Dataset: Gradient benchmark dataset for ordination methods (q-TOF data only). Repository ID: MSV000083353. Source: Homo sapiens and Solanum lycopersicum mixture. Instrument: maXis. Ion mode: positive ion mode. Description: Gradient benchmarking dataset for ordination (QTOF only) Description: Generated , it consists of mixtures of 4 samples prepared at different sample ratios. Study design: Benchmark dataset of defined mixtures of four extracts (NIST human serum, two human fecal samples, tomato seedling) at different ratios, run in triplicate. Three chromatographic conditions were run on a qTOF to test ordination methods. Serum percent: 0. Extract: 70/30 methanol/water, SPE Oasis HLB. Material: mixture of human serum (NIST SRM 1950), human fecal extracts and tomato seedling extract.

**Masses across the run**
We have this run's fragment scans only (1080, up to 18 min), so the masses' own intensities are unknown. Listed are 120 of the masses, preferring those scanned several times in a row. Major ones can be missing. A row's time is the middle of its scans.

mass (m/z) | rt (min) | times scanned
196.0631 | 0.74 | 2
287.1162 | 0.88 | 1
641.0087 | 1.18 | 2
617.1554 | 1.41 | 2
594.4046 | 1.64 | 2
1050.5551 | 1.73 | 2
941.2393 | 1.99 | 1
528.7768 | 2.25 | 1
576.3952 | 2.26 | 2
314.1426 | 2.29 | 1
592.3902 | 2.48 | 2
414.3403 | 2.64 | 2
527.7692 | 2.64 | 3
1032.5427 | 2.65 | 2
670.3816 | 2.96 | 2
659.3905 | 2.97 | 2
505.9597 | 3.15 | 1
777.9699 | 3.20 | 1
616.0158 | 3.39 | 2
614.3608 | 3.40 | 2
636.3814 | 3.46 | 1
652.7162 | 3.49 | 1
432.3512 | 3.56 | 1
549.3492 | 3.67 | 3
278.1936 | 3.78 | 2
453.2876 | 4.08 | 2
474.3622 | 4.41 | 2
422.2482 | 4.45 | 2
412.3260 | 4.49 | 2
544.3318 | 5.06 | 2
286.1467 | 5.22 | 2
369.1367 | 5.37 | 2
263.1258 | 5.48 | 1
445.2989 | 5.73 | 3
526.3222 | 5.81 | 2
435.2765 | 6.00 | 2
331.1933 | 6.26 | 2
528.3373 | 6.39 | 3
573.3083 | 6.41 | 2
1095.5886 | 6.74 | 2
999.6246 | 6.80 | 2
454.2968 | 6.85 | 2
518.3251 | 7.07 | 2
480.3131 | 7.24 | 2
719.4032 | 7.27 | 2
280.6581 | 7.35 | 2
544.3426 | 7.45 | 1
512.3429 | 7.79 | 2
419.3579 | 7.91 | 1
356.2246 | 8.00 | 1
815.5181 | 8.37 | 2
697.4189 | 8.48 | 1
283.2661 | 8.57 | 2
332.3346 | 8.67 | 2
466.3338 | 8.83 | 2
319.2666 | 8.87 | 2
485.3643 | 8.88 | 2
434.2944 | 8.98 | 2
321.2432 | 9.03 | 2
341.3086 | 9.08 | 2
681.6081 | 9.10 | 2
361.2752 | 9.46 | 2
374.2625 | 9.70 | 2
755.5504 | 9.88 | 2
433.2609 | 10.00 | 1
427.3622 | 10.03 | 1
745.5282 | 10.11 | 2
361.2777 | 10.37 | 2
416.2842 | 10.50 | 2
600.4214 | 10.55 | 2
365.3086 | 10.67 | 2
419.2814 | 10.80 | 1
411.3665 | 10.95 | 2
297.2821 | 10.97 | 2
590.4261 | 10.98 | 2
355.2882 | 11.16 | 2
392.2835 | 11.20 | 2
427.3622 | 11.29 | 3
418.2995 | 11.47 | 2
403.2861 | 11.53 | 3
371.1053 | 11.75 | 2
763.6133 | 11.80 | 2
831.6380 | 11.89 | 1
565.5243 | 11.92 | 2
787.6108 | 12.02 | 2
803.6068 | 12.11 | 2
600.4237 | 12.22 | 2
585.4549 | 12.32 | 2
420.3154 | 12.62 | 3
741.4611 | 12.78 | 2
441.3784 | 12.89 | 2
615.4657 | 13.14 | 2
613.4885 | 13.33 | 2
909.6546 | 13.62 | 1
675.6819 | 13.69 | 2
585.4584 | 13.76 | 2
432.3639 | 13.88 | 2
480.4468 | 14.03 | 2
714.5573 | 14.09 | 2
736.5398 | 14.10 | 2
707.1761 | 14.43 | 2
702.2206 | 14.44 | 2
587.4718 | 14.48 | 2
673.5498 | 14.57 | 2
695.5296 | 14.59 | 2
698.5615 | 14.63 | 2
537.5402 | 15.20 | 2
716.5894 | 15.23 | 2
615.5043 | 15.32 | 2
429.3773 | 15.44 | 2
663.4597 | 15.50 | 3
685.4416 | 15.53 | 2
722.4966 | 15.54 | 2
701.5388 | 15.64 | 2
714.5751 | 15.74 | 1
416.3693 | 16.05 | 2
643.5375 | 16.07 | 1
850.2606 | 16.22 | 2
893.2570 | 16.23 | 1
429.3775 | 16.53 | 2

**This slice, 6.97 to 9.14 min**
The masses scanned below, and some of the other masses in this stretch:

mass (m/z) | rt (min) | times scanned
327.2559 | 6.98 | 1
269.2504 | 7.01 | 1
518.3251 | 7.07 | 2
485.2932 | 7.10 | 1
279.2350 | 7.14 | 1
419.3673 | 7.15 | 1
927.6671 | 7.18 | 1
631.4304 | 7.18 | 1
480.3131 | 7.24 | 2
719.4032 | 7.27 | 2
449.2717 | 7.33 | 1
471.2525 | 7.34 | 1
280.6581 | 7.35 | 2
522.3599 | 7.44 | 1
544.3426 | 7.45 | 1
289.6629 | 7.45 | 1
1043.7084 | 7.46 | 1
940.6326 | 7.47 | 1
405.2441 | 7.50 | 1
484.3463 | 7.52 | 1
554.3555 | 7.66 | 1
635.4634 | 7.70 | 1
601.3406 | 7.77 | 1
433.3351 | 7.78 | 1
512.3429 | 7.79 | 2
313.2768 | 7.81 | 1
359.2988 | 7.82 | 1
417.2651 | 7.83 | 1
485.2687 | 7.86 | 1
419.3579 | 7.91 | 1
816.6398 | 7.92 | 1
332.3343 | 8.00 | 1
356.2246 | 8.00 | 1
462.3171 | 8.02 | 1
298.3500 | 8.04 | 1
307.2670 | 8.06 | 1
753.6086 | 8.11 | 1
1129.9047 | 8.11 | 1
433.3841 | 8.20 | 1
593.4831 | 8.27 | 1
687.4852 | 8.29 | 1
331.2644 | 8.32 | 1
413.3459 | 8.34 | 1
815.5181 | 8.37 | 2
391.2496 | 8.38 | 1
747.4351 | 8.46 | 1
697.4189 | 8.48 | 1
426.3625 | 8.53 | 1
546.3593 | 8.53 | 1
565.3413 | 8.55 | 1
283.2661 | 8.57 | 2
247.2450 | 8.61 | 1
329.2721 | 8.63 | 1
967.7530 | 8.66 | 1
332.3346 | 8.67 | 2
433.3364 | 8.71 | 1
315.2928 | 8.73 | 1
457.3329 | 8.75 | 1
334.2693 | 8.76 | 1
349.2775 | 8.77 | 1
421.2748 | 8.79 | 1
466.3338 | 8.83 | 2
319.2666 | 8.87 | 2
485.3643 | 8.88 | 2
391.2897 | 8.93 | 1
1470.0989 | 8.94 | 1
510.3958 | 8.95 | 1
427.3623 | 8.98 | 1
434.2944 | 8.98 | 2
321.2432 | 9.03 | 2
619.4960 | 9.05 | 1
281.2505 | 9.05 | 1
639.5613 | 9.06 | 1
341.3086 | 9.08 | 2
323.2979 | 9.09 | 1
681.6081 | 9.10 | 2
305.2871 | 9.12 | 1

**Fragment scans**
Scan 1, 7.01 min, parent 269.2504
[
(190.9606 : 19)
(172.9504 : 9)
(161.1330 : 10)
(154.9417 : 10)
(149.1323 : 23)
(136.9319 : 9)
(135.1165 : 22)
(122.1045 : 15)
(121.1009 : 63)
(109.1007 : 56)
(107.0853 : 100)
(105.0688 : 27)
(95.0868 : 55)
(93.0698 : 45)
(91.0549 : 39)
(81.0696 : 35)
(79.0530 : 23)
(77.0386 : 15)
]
Fragment formulas: 121.1009 C9H13+, 109.1007 C8H13+, 107.0853 C8H11+. Composition C17H33O2+; not identified further. Confidence 0.94.

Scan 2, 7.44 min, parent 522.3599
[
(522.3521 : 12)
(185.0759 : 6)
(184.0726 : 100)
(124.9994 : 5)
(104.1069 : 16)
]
Fragments: 124.9994 C2H6O4P+, 104.1069 C5H14NO+. [M+H]+ of LPC 18:1, C26H52NO7P (rule-based lipid annotation).

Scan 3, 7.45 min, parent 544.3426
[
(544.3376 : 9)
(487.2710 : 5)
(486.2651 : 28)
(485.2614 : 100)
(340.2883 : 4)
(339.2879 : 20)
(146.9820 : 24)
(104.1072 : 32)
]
Comes out with scan 2, and together they fit one molecule, C26H52NO7P, as [M+H]+ there and [M+Na]+ here. That would make the ion C26H52NNaO7P+.

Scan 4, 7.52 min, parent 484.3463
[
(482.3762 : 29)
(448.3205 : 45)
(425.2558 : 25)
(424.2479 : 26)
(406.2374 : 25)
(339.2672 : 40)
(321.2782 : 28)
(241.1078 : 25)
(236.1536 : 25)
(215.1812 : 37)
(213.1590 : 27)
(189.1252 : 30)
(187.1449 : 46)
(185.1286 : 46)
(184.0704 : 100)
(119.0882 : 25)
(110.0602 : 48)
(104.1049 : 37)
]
Precursor loses 2 H2O to 448.3205. Small ions: 110.0602 C6H8NO+. Formula: undetermined. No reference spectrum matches.

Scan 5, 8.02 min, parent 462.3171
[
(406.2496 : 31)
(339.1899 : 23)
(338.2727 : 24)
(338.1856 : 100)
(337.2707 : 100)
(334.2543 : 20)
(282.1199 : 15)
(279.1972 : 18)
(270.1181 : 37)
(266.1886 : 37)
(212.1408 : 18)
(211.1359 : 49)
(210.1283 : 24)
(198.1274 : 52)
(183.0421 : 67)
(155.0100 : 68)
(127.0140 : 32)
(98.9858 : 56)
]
Precursor loses C4H8 to 406.2496. Fragment formulas: 406.2496 C25H32N3O2+, 338.1856 C20H24N3O2+, 210.1283 C15H16N+, 198.1274 C14H16N+. C29H40N3O2+; most likely C29H39N3O2 as [M+H]+. No structure assigned.

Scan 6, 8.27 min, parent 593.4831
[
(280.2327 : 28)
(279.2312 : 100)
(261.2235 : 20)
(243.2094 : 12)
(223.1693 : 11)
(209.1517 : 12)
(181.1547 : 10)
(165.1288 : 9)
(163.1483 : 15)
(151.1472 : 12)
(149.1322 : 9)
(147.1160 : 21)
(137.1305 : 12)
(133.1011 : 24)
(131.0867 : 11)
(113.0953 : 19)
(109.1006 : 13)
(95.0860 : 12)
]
Ion formula probably C36H65O6+. This scan alone may not settle the call. Confidence 0.73.

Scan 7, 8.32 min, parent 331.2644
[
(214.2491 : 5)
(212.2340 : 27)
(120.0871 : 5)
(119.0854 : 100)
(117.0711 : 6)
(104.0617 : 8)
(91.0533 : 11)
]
C20H36NaO2+; most likely C20H36O2 as [M+Na]+. No structure assigned. This scan alone may not settle the call. Confidence 0.72.

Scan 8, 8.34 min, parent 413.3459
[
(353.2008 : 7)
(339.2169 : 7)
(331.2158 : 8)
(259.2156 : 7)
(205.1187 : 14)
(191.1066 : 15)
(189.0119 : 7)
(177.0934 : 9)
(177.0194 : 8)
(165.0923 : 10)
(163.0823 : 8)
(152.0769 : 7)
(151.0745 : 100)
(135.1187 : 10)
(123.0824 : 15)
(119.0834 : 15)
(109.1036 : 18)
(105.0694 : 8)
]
Composition C28H45O2+; not identified further. This scan alone may not settle the call.

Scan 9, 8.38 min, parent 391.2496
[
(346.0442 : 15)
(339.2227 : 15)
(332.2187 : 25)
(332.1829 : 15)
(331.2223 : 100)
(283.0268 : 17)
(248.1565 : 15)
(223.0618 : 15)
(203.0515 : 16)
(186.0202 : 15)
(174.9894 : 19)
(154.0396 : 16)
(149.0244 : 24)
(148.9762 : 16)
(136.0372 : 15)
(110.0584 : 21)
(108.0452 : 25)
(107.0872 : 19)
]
Small ions: 108.0452 C6H6NO+. Formula: undetermined. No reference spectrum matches.

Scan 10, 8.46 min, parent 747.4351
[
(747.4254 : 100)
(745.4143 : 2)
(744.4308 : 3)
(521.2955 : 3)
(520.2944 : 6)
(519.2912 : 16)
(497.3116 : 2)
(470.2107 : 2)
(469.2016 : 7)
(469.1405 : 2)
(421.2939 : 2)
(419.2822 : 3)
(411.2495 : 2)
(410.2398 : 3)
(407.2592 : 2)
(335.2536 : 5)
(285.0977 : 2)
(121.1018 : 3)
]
Small ions: 121.1018 C9H13+. Formula: undetermined. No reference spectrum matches.

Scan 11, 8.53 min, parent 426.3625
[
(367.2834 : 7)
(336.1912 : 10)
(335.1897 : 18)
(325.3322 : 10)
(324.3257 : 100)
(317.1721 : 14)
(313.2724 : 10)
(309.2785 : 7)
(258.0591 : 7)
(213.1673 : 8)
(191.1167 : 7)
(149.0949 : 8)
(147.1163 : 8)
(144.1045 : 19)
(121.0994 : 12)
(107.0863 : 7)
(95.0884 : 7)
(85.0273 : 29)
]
Small ions: 107.0863 C8H11+. Candidate ion formulas, none certain: C25H48NO4+, score 0.18. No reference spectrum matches.

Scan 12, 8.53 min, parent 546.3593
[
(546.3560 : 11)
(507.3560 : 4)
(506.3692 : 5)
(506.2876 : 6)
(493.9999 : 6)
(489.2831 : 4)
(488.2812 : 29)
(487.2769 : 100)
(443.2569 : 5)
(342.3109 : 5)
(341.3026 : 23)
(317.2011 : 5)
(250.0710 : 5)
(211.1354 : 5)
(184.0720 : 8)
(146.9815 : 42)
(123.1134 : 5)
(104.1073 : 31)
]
Composition C26H54NNaO7P+; not identified further. This scan alone may not settle the call.

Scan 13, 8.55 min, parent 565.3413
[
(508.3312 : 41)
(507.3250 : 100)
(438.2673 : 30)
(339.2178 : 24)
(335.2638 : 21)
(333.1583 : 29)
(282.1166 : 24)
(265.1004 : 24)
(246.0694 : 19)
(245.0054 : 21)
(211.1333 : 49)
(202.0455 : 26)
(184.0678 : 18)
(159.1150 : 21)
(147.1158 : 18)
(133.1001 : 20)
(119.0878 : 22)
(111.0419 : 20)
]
Formula: undetermined. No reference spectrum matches.

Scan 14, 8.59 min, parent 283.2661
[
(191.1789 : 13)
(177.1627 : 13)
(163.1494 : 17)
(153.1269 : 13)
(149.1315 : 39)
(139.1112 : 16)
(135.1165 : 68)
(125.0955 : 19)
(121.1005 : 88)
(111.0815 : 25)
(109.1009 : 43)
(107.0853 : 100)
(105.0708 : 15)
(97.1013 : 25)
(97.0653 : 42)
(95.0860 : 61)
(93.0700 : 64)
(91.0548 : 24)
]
Fragments: 135.1165 C10H15+, 121.1005 C9H13+, 107.0853 C8H11+, 93.0700 C7H9+. C18H35O2+; most likely C18H34O2 as [M+H]+. No structure assigned. Confidence 0.87. Likely class: Fatty Acyls.

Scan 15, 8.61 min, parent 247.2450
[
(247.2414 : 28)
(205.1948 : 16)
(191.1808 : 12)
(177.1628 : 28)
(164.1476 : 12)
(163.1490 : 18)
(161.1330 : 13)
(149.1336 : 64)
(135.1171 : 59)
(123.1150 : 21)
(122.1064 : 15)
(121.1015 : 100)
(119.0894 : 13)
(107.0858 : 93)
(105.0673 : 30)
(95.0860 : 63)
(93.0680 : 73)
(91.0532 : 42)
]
Appears at about the same time as scan 14, and the two masses fit one molecule, C18H34O2, as [M+H]+ there and [M+H-2H2O]+ here. The ion is then C18H31+.

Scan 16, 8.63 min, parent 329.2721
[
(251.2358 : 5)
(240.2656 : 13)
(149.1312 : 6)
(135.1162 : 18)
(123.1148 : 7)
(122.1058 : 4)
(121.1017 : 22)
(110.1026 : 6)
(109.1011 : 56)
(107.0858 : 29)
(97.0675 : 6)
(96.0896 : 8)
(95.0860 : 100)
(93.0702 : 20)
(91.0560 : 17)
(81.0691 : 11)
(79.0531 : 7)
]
Tentatively Avocadene 1-acetate, C=CCCCCCCCCCCCC(O)CC(O)COC(C)=O or a related isomer (C19H36O4, [M+H]+). Confidence 0.62. Likely class: Fatty Acyls. This scan alone may not settle the call.

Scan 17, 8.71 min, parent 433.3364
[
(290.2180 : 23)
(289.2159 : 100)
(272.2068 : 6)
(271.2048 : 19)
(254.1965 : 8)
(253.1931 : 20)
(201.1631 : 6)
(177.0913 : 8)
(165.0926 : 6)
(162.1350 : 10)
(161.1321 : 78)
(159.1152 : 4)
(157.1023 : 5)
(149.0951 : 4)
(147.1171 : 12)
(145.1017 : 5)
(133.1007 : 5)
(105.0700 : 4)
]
Assigned ions: 289.2159 C19H29O2+, 161.1321 C12H17+. [M+H]+ of C27H44O4; probably Chlorogenin, CC1CCC2(OC1)OC1CC3C4CC(O)C5CC(O)CCC5(C)C4CCC3(C)C1C2C or a near isomer. Confidence 0.86. Likely class: Prenol lipids.

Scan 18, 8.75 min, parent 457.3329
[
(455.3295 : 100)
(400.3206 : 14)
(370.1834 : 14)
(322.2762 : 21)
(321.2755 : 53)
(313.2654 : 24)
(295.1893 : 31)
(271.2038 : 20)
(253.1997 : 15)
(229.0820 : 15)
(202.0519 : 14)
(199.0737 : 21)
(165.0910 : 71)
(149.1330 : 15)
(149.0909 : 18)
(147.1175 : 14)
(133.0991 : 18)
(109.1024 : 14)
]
Small ions: 149.1330 C11H17+, 147.1175 C11H15+. Formula: undetermined. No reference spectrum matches.

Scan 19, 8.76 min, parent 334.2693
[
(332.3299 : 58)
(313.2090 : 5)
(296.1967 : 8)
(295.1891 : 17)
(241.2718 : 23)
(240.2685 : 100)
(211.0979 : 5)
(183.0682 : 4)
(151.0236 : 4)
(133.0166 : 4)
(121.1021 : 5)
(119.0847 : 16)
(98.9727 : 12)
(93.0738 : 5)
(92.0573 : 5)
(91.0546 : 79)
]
Small ions: 121.1021 C9H13+, 91.0546 C7H7+. Often a marker: 91.0546 (benzyl or tropylium); isomers are possible. Formula: undetermined. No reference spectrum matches.

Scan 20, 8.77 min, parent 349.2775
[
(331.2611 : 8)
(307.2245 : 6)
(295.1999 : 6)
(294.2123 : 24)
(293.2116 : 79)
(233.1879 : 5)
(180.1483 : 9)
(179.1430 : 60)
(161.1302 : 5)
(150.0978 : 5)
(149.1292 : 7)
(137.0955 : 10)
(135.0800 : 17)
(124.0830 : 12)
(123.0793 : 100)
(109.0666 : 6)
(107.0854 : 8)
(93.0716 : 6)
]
Precursor loses C4H8 to 293.2116. Small ions: 107.0854 C8H11+. Formula: undetermined. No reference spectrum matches.

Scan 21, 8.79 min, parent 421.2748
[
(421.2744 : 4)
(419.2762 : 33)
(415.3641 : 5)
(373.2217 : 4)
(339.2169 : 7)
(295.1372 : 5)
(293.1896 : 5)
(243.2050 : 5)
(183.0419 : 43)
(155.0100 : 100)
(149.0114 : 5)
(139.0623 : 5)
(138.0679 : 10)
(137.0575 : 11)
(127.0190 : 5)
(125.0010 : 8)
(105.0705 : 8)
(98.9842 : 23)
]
Assigned product ions: 183.0419 C5H12O5P+, 155.0100 C3H8O5P+, 98.9842 H4O4P+. C21H42O6P+; most likely C21H41O6P as [M+H]+. No structure assigned. Confidence 0.76.
Ranked candidates for C21H41O6P [M+H]+:
22% CCCCCCCC=CCCCCCCCCC1OCC(COP(=O)(O)O)O1
14% CCCCCCCCC=CCCCCCCCC1OCC(COP(=O)(O)O)O1
11% CPA(18:0/0:0), CCCCCCCCCCCCCCCCCC(=O)OCC1COP(=O)(O)O1
53% something else

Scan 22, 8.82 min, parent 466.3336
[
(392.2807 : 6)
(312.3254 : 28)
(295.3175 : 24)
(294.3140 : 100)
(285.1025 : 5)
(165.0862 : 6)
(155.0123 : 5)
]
Ion formula probably C23H49NO6P+. The call may need more than this one scan.

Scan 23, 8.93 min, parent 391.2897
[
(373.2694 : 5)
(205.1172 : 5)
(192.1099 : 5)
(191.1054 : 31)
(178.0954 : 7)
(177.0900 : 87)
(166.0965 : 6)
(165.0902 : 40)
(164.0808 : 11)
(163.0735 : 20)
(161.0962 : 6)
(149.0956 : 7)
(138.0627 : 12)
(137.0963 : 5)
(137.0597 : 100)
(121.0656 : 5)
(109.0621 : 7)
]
Ion formula probably C24H39O4+. This scan alone may not settle the call.

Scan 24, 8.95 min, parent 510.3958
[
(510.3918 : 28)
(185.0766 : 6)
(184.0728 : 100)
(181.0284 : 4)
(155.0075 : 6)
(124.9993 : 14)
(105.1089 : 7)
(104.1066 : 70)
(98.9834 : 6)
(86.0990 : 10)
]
Peaks explained: 184.0728 C5H15NO4P+, 104.1066 C5H14NO+. Likely the lipid LPC O-18:0 (C26H56NO6P, [M+H]+). Confidence 0.74.

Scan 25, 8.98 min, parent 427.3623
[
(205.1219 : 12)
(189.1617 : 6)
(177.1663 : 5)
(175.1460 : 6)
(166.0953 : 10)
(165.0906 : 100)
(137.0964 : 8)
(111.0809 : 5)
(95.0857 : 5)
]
Fragments: 205.1219 C13H17O2+, 165.0906 C10H13O2+, 137.0964 C9H13O+, 111.0809 C7H11O+. Ion formula probably C29H47O2+. Confidence 0.75. Likely class: Prenol lipids.
Ranked candidates for C29H46O2 [M+H]+:
45% CC(C)=CCCC(C)=CCCC(C)CCCC1(C)CCc2c(C)c(O)c(C)c(C)c2O1
4% CC(C)=CCCC(C)=CCCC(C)=CCCC(C)CCc1c(C)c(O)c(C)c(C)c1O
51% something else

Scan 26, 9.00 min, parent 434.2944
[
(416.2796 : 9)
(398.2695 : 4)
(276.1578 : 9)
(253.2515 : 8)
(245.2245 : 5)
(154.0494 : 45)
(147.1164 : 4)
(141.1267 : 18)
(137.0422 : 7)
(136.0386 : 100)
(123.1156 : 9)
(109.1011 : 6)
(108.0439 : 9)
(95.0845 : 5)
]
Composition C25H40NO5+; not identified further. This scan alone may not settle the call.

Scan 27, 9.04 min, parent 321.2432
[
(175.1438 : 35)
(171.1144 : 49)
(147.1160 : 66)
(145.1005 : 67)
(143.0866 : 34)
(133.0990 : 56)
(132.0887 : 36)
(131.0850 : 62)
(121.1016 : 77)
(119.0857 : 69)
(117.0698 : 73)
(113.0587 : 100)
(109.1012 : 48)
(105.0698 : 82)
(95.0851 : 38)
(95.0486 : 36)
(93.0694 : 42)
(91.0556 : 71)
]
Small ions: 121.1016 C9H13+, 119.0857 C9H11+, 117.0698 C9H9+, 109.1012 C8H13+, 105.0698 C8H9+. Formula: undetermined. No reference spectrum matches.

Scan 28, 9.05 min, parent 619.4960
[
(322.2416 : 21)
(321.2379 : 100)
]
Ion formula probably C36H68NaO6+. This scan alone may not settle the call.

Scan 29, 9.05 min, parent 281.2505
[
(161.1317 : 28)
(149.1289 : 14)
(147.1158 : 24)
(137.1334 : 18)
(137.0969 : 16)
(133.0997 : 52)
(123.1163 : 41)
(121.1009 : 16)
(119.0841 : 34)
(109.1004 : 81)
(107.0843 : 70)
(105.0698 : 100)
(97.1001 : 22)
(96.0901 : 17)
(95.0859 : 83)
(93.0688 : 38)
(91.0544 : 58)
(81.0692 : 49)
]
Composition C18H33O2+; not identified further. This scan alone may not settle the call.

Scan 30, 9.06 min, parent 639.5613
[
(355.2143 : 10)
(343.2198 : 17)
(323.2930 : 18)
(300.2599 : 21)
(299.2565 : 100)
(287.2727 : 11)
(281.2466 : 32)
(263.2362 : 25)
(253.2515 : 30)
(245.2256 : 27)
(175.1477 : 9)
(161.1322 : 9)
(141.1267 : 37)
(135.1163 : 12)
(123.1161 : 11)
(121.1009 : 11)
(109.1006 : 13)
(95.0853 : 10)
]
Small ions: 161.1322 C12H17+, 121.1009 C9H13+, 109.1006 C8H13+, 95.0853 C7H11+. Formula: undetermined. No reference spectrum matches.

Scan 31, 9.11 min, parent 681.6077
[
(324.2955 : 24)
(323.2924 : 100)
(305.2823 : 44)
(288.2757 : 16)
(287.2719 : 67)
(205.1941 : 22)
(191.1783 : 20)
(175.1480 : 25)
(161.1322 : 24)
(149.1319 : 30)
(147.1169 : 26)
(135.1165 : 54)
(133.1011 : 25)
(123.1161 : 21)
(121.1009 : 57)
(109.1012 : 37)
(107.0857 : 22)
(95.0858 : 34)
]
Small ions: 147.1169 C11H15+, 135.1165 C10H15+, 121.1009 C9H13+, 109.1012 C8H13+, 95.0858 C7H11+. Formula: undetermined. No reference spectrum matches.

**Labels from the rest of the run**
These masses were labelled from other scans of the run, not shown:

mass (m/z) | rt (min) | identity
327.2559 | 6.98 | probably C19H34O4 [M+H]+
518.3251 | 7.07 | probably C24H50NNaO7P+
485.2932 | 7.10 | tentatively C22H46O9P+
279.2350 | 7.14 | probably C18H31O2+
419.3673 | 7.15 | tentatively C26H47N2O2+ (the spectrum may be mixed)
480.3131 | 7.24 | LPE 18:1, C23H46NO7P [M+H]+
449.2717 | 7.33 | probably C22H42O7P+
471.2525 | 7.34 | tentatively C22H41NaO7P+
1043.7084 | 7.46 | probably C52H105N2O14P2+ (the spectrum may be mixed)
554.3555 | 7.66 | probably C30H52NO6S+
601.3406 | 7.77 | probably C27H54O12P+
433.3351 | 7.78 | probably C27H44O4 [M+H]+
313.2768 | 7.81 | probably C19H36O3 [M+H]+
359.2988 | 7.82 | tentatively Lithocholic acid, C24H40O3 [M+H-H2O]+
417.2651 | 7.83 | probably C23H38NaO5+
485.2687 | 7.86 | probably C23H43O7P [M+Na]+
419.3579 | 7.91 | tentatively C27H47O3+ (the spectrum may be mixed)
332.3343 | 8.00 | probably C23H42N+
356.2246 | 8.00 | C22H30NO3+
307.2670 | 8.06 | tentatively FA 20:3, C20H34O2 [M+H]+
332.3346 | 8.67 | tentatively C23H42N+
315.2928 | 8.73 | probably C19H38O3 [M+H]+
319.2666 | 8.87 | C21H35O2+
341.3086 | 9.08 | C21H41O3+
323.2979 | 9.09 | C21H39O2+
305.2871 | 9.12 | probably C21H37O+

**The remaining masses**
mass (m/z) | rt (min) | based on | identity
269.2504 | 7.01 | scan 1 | C17H33O2+
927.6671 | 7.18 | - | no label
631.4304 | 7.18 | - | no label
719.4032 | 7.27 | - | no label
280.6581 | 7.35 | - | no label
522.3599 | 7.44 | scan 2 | LPC 18:1, C26H52NO7P [M+H]+
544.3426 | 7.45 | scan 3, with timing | probably [M+Na]+ of the molecule that gives 522.3599 (LPC 18:1)
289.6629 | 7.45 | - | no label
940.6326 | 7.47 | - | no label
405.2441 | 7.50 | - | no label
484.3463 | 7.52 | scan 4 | no label
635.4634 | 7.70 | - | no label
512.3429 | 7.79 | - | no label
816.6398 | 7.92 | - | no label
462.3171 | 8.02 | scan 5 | probably C29H39N3O2 [M+H]+
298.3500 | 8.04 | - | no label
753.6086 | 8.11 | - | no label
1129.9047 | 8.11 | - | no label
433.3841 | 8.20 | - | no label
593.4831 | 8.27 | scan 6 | tentatively C36H65O6+
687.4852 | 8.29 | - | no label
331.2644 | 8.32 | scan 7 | probably C20H36O2 [M+Na]+
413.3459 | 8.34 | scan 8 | probably C28H45O2+
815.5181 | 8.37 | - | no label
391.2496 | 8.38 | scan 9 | no label
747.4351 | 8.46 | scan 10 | no label
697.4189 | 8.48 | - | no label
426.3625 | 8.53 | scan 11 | no label
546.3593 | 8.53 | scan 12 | probably C26H54NNaO7P+
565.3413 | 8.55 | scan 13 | no label
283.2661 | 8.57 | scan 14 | probably C18H34O2 [M+H]+
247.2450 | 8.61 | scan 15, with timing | probably [M+H-2H2O]+ of the molecule that gives 283.2661 (C18H34O2)
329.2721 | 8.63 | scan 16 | tentatively Avocadene 1-acetate or an isomer, C19H36O4 [M+H]+
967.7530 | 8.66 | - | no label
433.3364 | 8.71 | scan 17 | likely Chlorogenin or an isomer, C27H44O4 [M+H]+
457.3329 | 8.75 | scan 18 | no label
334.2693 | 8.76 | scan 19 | no label
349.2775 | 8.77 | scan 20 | no label
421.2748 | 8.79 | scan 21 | probably C21H41O6P [M+H]+
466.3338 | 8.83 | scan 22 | tentatively C23H49NO6P+
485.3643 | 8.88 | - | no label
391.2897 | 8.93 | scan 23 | tentatively C24H39O4+
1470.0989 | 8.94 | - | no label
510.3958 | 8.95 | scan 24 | likely LPC O-18:0, C26H56NO6P [M+H]+
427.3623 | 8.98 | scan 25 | tentatively C29H47O2+
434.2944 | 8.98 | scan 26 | probably C25H40NO5+
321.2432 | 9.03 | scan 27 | no label
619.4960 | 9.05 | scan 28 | tentatively C36H68NaO6+
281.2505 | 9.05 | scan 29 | probably C18H33O2+
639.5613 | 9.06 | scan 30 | no label
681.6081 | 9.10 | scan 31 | no label

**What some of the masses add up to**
- At 7.44 min, 2 masses probably come from one molecule, LPC 18:1 (C26H52NO7P): 522.3599 [M+H]+ and 544.3426 [M+Na]+.
- At 8.57 min, 2 masses probably come from one molecule, C18H34O2: 283.2661 [M+H]+ and 247.2450 [M+H-2H2O]+.